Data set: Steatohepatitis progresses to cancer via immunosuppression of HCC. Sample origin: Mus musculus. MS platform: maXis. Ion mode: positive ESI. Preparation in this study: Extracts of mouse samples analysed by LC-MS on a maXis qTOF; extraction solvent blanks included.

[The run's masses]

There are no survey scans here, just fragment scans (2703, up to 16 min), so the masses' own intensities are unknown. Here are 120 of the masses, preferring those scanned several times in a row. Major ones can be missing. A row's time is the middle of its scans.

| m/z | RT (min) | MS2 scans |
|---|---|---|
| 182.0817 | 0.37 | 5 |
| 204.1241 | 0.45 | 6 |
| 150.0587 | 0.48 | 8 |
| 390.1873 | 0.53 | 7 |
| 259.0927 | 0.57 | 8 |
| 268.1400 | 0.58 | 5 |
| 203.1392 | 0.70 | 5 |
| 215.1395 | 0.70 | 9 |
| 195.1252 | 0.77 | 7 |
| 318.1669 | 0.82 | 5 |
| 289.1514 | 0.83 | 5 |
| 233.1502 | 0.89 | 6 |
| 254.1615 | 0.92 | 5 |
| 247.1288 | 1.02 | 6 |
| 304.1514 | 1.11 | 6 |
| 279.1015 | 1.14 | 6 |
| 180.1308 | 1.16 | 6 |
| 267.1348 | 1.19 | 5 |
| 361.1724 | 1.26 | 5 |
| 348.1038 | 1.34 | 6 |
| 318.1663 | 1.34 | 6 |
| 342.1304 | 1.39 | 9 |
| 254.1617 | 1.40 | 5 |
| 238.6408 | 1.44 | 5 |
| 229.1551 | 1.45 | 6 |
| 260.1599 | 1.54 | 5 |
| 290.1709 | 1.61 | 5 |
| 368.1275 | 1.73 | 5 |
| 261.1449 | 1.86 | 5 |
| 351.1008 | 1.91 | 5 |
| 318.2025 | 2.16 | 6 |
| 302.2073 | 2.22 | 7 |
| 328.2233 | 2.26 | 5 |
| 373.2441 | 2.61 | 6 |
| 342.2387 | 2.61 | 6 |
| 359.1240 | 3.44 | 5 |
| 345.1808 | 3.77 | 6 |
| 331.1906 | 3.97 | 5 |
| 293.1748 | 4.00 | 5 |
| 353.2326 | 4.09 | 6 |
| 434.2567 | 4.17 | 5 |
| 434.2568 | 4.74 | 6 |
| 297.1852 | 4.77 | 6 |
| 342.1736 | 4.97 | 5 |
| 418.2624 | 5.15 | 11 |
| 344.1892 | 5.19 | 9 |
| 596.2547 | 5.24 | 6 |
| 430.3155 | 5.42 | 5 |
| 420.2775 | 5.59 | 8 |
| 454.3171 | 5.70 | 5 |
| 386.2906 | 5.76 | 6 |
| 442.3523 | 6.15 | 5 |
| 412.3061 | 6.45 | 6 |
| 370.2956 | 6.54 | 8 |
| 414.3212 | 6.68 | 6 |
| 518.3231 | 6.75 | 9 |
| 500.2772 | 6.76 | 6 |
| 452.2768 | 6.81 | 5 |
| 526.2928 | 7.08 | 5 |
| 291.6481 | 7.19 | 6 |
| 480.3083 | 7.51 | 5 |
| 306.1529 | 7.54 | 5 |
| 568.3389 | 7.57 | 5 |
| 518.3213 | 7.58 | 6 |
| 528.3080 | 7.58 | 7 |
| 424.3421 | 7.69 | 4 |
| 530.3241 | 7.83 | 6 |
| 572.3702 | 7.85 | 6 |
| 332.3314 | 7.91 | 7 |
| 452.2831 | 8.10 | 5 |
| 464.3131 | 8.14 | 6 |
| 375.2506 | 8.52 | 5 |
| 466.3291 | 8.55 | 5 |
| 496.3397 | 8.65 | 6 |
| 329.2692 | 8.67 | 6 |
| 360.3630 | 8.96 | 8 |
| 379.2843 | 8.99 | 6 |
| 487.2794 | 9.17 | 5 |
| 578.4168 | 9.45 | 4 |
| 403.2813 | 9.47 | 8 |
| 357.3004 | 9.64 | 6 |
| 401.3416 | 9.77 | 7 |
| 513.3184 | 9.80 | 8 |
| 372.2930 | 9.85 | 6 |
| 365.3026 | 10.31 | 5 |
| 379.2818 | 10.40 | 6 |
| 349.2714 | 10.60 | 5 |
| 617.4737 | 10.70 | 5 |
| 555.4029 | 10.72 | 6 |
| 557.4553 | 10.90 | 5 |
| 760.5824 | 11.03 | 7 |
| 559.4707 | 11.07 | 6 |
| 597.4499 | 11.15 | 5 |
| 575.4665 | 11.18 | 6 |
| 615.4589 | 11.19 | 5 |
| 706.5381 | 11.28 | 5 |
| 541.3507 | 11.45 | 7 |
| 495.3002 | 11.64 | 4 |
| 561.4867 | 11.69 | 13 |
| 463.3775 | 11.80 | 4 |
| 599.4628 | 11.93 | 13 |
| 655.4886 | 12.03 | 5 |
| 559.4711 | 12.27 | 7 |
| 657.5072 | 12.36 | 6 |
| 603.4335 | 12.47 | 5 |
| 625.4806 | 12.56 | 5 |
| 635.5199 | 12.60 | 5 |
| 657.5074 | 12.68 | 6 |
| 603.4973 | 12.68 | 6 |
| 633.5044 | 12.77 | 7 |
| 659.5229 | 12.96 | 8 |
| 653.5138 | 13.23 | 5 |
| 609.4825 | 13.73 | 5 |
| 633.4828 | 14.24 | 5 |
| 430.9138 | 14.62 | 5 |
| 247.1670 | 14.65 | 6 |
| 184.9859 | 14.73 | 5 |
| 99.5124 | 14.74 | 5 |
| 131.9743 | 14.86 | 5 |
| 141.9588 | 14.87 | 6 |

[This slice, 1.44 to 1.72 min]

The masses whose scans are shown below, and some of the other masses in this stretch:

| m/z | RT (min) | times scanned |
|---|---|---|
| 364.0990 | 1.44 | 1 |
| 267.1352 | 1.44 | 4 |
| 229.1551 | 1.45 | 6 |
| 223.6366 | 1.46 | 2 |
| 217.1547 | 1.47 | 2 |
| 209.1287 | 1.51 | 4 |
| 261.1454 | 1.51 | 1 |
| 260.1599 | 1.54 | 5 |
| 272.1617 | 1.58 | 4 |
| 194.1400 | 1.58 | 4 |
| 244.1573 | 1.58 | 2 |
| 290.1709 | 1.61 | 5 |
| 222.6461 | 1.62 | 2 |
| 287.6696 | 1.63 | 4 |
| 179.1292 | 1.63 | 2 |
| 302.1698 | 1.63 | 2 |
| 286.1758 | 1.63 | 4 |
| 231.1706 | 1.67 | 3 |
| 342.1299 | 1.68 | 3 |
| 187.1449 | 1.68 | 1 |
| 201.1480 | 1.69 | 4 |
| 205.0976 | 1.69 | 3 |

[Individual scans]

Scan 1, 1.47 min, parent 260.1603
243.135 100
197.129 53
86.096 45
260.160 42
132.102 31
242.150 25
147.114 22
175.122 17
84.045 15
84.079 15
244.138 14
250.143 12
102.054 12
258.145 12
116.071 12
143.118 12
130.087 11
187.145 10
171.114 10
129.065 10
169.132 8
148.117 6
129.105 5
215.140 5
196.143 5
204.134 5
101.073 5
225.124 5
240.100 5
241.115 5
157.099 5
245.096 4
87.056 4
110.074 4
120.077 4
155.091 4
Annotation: Ion C11H22N3O4+, likely [M+H]+ of C11H21N3O4; structure open. Estimated probability 0.92.
Peak assignments: 260.160: precursor; 243.135: C11H19N2O4+ (loss of NH3); 242.150: C11H20N3O3+ (loss of H2O); 225.124: C11H17N2O3+ (loss of H2O + NH3); 215.140: C10H19N2O3+ (loss of CH3NO); 204.134: C8H18N3O3+ (loss of C3H4O); 197.129: C10H17N2O2+ (loss of CH5NO2); 196.143: C10H18N3O+ (loss of CH2O2 + H2O); 187.145: C9H19N2O2+ (loss of C2H3NO2); 171.114: C8H15N2O2+ (loss of C3H7NO2); 169.132: C9H17N2O+ (loss of C2H5NO3); 147.114: C6H15N2O2+ (loss of C5H7NO2); 143.118: C7H15N2O+ (loss of C4H7NO3); 132.102: C6H14NO2+ (loss of C5H8N2O2); 130.087: C6H12NO2+ (loss of C5H10N2O2); 129.065: C5H9N2O2+ (loss of C6H13NO2); 120.077: C3H10N3O2+ (loss of C8H12O2); 116.071: C5H10NO2+ (loss of C6H12N2O2); 102.054: C4H8NO2+ (loss of C7H14N2O2); 101.073: C4H9N2O+ (loss of C7H13NO3); 87.056: C3H7N2O+ (loss of C8H15NO3); 86.096: C5H12N+ (loss of C6H10N2O4); 84.079: C5H10N+ (loss of C6H12N2O4); 84.045: C4H6NO+ (loss of C7H16N2O3)

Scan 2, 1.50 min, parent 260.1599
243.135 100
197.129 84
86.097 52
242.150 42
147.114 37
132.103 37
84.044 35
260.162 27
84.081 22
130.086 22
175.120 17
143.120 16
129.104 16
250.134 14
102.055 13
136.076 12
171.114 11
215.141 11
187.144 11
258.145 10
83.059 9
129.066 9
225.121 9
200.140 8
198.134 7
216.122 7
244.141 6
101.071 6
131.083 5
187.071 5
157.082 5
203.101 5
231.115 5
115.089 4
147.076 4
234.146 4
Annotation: Ion C11H22N3O4+, likely [M+H]+ of C11H21N3O4; structure open. Estimated probability 0.95.
Peak assignments: 260.162: precursor; 243.135: C11H19N2O4+ (loss of NH3); 242.150: C11H20N3O3+ (loss of H2O); 234.146: C9H20N3O4+ (loss of C2H2); 225.121: C11H17N2O3+ (loss of H2O + NH3); 216.122: C10H18NO4+ (loss of CH4N2); 215.141: C10H19N2O3+ (loss of CH3NO); 203.101: C8H15N2O4+ (loss of C3H7N); 200.140: C9H18N3O2+ (loss of C2H4O2); 197.129: C10H17N2O2+ (loss of CH5NO2); 187.144: C9H19N2O2+ (loss of C2H3NO2); 187.071: C7H11N2O4+ (loss of C4H11N); 171.114: C8H15N2O2+ (loss of C3H7NO2); 147.114: C6H15N2O2+ (loss of C5H7NO2); 147.076: C5H11N2O3+ (loss of C6H11NO); 136.076: C8H10NO+; 132.103: C6H14NO2+ (loss of C5H8N2O2); 131.083: C5H11N2O2+ (loss of C6H11NO2); 130.086: C6H12NO2+ (loss of C5H10N2O2); 129.066: C5H9N2O2+ (loss of C6H13NO2); 102.055: C4H8NO2+ (loss of C7H14N2O2); 101.071: C4H9N2O+ (loss of C7H13NO3); 86.097: C5H12N+ (loss of C6H10N2O4); 84.081: C5H10N+ (loss of C6H12N2O4); 84.044: C4H6NO+ (loss of C7H16N2O3); 83.059: C4H7N2+ (loss of C7H15NO4)

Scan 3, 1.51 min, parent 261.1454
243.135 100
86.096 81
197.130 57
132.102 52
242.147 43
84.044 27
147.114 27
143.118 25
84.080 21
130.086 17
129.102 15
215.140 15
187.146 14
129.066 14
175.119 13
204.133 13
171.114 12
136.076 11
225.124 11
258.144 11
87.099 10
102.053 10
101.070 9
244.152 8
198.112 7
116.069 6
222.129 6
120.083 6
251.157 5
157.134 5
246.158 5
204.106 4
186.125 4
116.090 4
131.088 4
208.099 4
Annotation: Ion C11H21N2O5+, likely [M+H]+ of C11H20N2O5; structure open. Estimated probability 0.96.
Peak assignments: 243.135: C11H19N2O4+ (loss of H2O); 225.124: C11H17N2O3+ (loss of 2 H2O); 215.140: C10H19N2O3+ (loss of CH2O2); 198.112: C10H16NO3+ (loss of CH5NO2); 197.130: C10H17N2O2+ (loss of CH2O2 + H2O); 187.146: C9H19N2O2+ (loss of C2H2O3); 171.114: C8H15N2O2+ (loss of C3H6O3); 157.134: C8H17N2O+ (loss of C3H4O4); 147.114: C6H15N2O2+ (loss of C5H6O3); 143.118: C7H15N2O+ (loss of C4H6O4); 136.076: C8H10NO+; 132.102: C6H14NO2+ (loss of C5H7NO3); 130.086: C6H12NO2+ (loss of C5H9NO3); 129.102: C6H13N2O+ (loss of C5H8O4); 129.066: C5H9N2O2+ (loss of C6H12O3); 101.070: C4H9N2O+ (loss of C7H12O4); 86.096: C5H12N+ (loss of C6H9NO5); 84.080: C5H10N+ (loss of C6H11NO5); 84.044: C4H6NO+ (loss of C7H15NO4)
Candidates for C11H20N2O5 [M+H]+, with the chance of each: 8% Glu-Leu, CC(C)CC(NC(=O)C(N)CCC(=O)O)C(=O)O; 6% glutamylisoleucine, CCC(C)C(NC(=O)C(N)CCC(=O)O)C(=O)O; 86% other

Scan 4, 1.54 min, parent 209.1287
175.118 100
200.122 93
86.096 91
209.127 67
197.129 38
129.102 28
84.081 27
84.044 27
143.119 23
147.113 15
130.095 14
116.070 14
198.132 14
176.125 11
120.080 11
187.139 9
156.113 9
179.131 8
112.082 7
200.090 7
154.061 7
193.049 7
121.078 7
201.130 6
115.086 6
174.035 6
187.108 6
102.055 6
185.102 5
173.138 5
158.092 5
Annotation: Ion formula probably C11H17N2O2+. The call may need more than this one scan. Estimated probability 0.68.
Peak assignments: 209.127: precursor; 143.119: C7H15N2O+ (loss of C4H2O); 129.102: C6H13N2O+ (loss of C5H4O); 120.080: C8H10N+ (loss of C3H7NO2); 116.070: C5H10NO2+ (loss of C6H7N); 115.086: C5H11N2O+ (loss of C6H6O); 102.055: C4H8NO2+ (loss of C7H9N); 86.096: C5H12N+ (loss of C6H5NO2); 84.081: C5H10N+ (loss of C6H7NO2); 84.044: C4H6NO+ (loss of C7H11NO)

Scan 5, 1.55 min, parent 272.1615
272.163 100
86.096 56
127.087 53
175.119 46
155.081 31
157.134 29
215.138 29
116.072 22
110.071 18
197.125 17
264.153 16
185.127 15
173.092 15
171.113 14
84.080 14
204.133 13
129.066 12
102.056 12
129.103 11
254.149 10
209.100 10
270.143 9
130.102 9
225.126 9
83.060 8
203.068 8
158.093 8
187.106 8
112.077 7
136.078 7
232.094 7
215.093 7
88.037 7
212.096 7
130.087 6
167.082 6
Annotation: Ion C12H22N3O4+, likely [M+H]+ of C12H21N3O4; structure open. This scan alone may not settle the call. Estimated probability 0.77.
Peak assignments: 272.163: precursor; 254.149: C12H20N3O3+ (loss of H2O); 215.138: C10H19N2O3+ (loss of C2H3NO); 204.133: C8H18N3O3+ (loss of C4H4O); 187.106: C8H15N2O3+ (loss of C4H7NO); 185.127: C9H17N2O2+ (loss of C3H5NO2); 173.092: C7H13N2O3+ (loss of C5H9NO); 171.113: C8H15N2O2+ (loss of C4H7NO2); 167.082: C8H11N2O2+ (loss of C4H11NO2); 158.093: C6H12N3O2+ (loss of C6H10O2); 157.134: C8H17N2O+ (loss of C4H5NO3); 155.081: C7H11N2O2+ (loss of C5H11NO2); 130.087: C6H12NO2+ (loss of C6H10N2O2); 129.103: C6H13N2O+ (loss of C6H9NO3); 129.066: C5H9N2O2+ (loss of C7H13NO2); 127.087: C6H11N2O+ (loss of C6H11NO3); 116.072: C5H10NO2+ (loss of C7H12N2O2); 110.071: C5H8N3+ (loss of C7H14O4); 102.056: C4H8NO2+ (loss of C8H14N2O2); 86.096: C5H12N+ (loss of C7H10N2O4); 84.080: C5H10N+ (loss of C7H12N2O4); 83.060: C4H7N2+ (loss of C8H15NO4)

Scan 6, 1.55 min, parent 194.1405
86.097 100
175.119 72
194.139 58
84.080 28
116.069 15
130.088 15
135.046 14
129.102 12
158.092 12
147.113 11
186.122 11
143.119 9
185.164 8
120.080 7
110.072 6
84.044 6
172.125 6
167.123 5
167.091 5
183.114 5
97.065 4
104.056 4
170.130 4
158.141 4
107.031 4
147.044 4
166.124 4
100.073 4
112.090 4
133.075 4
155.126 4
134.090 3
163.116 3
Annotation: Formula candidates: C8H20NO4+, score 0.14. Small ions: 86.097 C5H12N+.

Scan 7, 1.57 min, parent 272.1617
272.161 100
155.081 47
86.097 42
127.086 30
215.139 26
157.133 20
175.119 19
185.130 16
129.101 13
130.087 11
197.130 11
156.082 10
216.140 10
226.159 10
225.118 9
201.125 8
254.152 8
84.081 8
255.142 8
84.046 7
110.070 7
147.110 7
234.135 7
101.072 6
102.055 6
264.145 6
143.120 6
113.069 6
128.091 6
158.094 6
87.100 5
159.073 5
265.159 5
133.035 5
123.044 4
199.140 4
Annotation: Ion C12H22N3O4+, likely [M+H]+ of C12H21N3O4; structure open. This scan alone may not settle the call. Estimated probability 0.73.
Peak assignments: 272.161: precursor; 254.152: C12H20N3O3+ (loss of H2O); 215.139: C10H19N2O3+ (loss of C2H3NO); 201.125: C9H17N2O3+ (loss of C3H5NO); 197.130: C10H17N2O2+ (loss of C2H5NO2); 185.130: C9H17N2O2+ (loss of C3H5NO2); 157.133: C8H17N2O+ (loss of C4H5NO3); 155.081: C7H11N2O2+ (loss of C5H11NO2); 130.087: C6H12NO2+ (loss of C6H10N2O2); 129.101: C6H13N2O+ (loss of C6H9NO3); 127.086: C6H11N2O+ (loss of C6H11NO3); 123.044: C7H7O2+ (loss of C5H15N3O2); 110.070: C5H8N3+ (loss of C7H14O4); 102.055: C4H8NO2+ (loss of C8H14N2O2); 101.072: C4H9N2O+ (loss of C8H13NO3); 86.097: C5H12N+ (loss of C7H10N2O4); 84.081: C5H10N+ (loss of C7H12N2O4); 84.046: C4H6NO+ (loss of C8H16N2O3)
Candidates for C12H21N3O4 [M+H]+, with the chance of each: 13% Gly-Pro-Val, CC(C)C(NC(=O)C1CCCN1C(=O)CN)C(=O)O; 87% other

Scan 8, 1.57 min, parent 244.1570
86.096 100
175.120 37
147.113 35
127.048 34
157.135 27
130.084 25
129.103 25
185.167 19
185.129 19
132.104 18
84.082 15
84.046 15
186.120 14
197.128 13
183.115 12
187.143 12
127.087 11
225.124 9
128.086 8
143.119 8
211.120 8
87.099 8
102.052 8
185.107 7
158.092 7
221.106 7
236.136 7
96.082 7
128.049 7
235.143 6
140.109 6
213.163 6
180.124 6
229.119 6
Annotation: Small ions: 86.096 C5H12N+, 84.082 C5H10N+, 84.046 C4H6NO+.

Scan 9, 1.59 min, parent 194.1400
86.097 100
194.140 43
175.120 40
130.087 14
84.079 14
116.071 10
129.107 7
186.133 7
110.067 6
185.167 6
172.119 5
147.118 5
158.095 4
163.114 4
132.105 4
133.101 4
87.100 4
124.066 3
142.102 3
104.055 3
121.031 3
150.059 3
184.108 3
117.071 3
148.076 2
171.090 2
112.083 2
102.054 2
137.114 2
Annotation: Formula candidates: C8H20NO4+, score 0.19. Small ions: 86.097 C5H12N+.

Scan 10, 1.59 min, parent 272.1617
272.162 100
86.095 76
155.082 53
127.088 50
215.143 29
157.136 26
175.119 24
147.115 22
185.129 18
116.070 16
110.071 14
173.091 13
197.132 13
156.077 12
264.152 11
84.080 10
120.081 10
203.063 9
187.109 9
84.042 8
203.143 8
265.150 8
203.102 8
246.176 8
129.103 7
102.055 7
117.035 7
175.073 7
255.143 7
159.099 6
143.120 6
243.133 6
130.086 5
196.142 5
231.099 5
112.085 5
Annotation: Ion C12H22N3O4+, likely [M+H]+ of C12H21N3O4; structure open. This scan alone may not settle the call. Estimated probability 0.77.
Peak assignments: 272.162: precursor; 243.133: C11H19N2O4+ (loss of CH3N); 203.102: C8H15N2O4+ (loss of C4H7N); 196.142: C10H18N3O+ (loss of C2H4O3); 187.109: C8H15N2O3+ (loss of C4H7NO); 185.129: C9H17N2O2+ (loss of C3H5NO2); 175.073: C6H11N2O4+ (loss of C6H11N); 173.091: C7H13N2O3+ (loss of C5H9NO); 156.077: C6H10N3O2+ (loss of C6H12O2); 155.082: C7H11N2O2+ (loss of C5H11NO2); 147.115: C11H15+ (loss of CH7N3O4); 130.086: C6H12NO2+ (loss of C6H10N2O2); 129.103: C6H13N2O+ (loss of C6H9NO3); 127.088: C6H11N2O+ (loss of C6H11NO3); 120.081: C8H10N+ (loss of C4H12N2O4); 117.035: C8H5O+; 116.070: C5H10NO2+ (loss of C7H12N2O2); 110.071: C5H8N3+ (loss of C7H14O4); 102.055: C4H8NO2+ (loss of C8H14N2O2); 86.095: C5H12N+ (loss of C7H10N2O4); 84.080: C5H10N+ (loss of C7H12N2O4)
Candidates for C12H21N3O4 [M+H]+, with the chance of each: 15% Gly-Pro-Val, CC(C)C(NC(=O)C1CCCN1C(=O)CN)C(=O)O; 85% other

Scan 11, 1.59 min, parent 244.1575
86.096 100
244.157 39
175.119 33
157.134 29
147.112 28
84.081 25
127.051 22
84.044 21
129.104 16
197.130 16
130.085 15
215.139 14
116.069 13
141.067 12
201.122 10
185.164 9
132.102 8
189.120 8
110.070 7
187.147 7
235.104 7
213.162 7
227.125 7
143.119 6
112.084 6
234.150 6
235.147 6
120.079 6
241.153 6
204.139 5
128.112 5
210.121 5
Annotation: Small ions: 86.096 C5H12N+, 84.081 C5H10N+.

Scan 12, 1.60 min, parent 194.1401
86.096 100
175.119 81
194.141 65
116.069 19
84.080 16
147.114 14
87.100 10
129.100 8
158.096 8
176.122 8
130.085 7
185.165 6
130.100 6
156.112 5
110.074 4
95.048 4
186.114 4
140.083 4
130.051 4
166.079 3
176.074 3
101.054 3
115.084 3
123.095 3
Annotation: Formula candidates: C8H20NO4+, score 0.19. Small ions: 86.096 C5H12N+.

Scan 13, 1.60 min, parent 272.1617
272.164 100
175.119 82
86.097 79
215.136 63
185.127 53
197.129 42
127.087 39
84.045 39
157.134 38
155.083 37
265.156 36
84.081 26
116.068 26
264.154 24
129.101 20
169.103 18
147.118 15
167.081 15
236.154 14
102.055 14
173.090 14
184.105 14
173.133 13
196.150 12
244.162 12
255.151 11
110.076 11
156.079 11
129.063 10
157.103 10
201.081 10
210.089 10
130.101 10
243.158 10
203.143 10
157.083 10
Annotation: Losses from the precursor: C2H5NO2 to 197.129. Small ions: 102.055 C4H8NO2+, 86.097 C5H12N+, 84.081 C5H10N+, 84.045 C4H6NO+.

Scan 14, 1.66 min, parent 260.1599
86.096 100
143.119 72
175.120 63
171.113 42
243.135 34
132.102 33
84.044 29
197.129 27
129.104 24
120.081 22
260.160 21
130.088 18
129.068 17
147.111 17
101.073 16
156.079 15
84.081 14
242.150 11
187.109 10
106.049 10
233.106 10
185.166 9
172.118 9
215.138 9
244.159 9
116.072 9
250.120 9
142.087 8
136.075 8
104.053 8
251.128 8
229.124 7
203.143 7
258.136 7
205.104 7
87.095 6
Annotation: Ion C11H22N3O4+, likely [M+H]+ of C11H21N3O4; structure open. Estimated probability 0.89.
Peak assignments: 260.160: precursor; 243.135: C11H19N2O4+ (loss of NH3); 242.150: C11H20N3O3+ (loss of H2O); 215.138: C10H19N2O3+ (loss of CH3NO); 197.129: C10H17N2O2+ (loss of CH5NO2); 187.109: C8H15N2O3+ (loss of C3H7NO); 185.166: C10H21N2O+ (loss of CHNO3); 171.113: C8H15N2O2+ (loss of C3H7NO2); 143.119: C7H15N2O+ (loss of C4H7NO3); 142.087: C7H12NO2+ (loss of C4H10N2O2); 136.075: C8H10NO+; 132.102: C6H14NO2+ (loss of C5H8N2O2); 120.081: C8H10N+; 106.049: C3H8NO3+ (loss of C8H14N2O); 86.096: C5H12N+ (loss of C6H10N2O4); 84.081: C5H10N+ (loss of C6H12N2O4); 84.044: C4H6NO+ (loss of C7H16N2O3)

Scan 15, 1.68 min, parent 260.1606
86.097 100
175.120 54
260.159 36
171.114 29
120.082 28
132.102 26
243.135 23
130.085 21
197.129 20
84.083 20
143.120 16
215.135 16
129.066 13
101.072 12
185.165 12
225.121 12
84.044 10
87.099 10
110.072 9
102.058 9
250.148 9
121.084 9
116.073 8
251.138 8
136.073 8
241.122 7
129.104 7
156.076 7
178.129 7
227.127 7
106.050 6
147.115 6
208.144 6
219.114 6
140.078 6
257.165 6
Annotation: Ion C11H22N3O4+, likely [M+H]+ of C11H21N3O4; structure open. Estimated probability 0.75.
Peak assignments: 260.159: precursor; 243.135: C11H19N2O4+ (loss of NH3); 225.121: C11H17N2O3+ (loss of H2O + NH3); 197.129: C10H17N2O2+ (loss of CH5NO2); 185.165: C10H21N2O+ (loss of CHNO3); 171.114: C8H15N2O2+ (loss of C3H7NO2); 156.076: C6H10N3O2+ (loss of C5H12O2); 132.102: C6H14NO2+ (loss of C5H8N2O2); 130.085: C6H12NO2+ (loss of C5H10N2O2); 129.104: C6H13N2O+ (loss of C5H9NO3); 129.066: C5H9N2O2+ (loss of C6H13NO2); 120.082: C8H10N+; 110.072: C5H8N3+ (loss of C6H14O4); 106.050: C3H8NO3+ (loss of C8H14N2O); 101.072: C4H9N2O+ (loss of C7H13NO3); 86.097: C5H12N+ (loss of C6H10N2O4); 84.044: C4H6NO+ (loss of C7H16N2O3)

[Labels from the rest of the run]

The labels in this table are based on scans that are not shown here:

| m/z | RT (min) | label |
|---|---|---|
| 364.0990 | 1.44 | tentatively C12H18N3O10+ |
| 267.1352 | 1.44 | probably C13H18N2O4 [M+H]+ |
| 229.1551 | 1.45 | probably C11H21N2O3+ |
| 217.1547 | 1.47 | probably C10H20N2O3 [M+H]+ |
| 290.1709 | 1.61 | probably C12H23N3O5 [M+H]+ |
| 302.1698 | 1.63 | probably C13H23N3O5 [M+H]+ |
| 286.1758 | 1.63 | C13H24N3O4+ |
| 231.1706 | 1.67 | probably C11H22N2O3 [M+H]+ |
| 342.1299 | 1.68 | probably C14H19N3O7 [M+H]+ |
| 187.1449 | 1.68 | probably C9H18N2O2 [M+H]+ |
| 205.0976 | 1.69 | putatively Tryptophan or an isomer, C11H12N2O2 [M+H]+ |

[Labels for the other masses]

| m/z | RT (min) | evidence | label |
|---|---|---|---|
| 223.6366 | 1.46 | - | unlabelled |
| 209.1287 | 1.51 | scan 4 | tentatively C11H17N2O2+ |
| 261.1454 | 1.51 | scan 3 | probably C11H20N2O5 [M+H]+ |
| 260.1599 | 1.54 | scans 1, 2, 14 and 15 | probably C11H21N3O4 [M+H]+ |
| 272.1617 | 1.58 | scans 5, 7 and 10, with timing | probably [M+H-H2O]+ of the molecule that gives 290.1709 (C12H23N3O5) |
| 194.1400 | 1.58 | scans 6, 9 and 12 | unlabelled |
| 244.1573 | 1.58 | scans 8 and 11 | unlabelled |
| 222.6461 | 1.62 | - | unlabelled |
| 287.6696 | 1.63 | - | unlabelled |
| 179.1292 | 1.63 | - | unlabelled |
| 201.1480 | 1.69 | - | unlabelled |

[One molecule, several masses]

- At 1.61 min, 2 masses probably come from one molecule, C12H23N3O5: 290.1709 [M+H]+ and 272.1617 [M+H-H2O]+.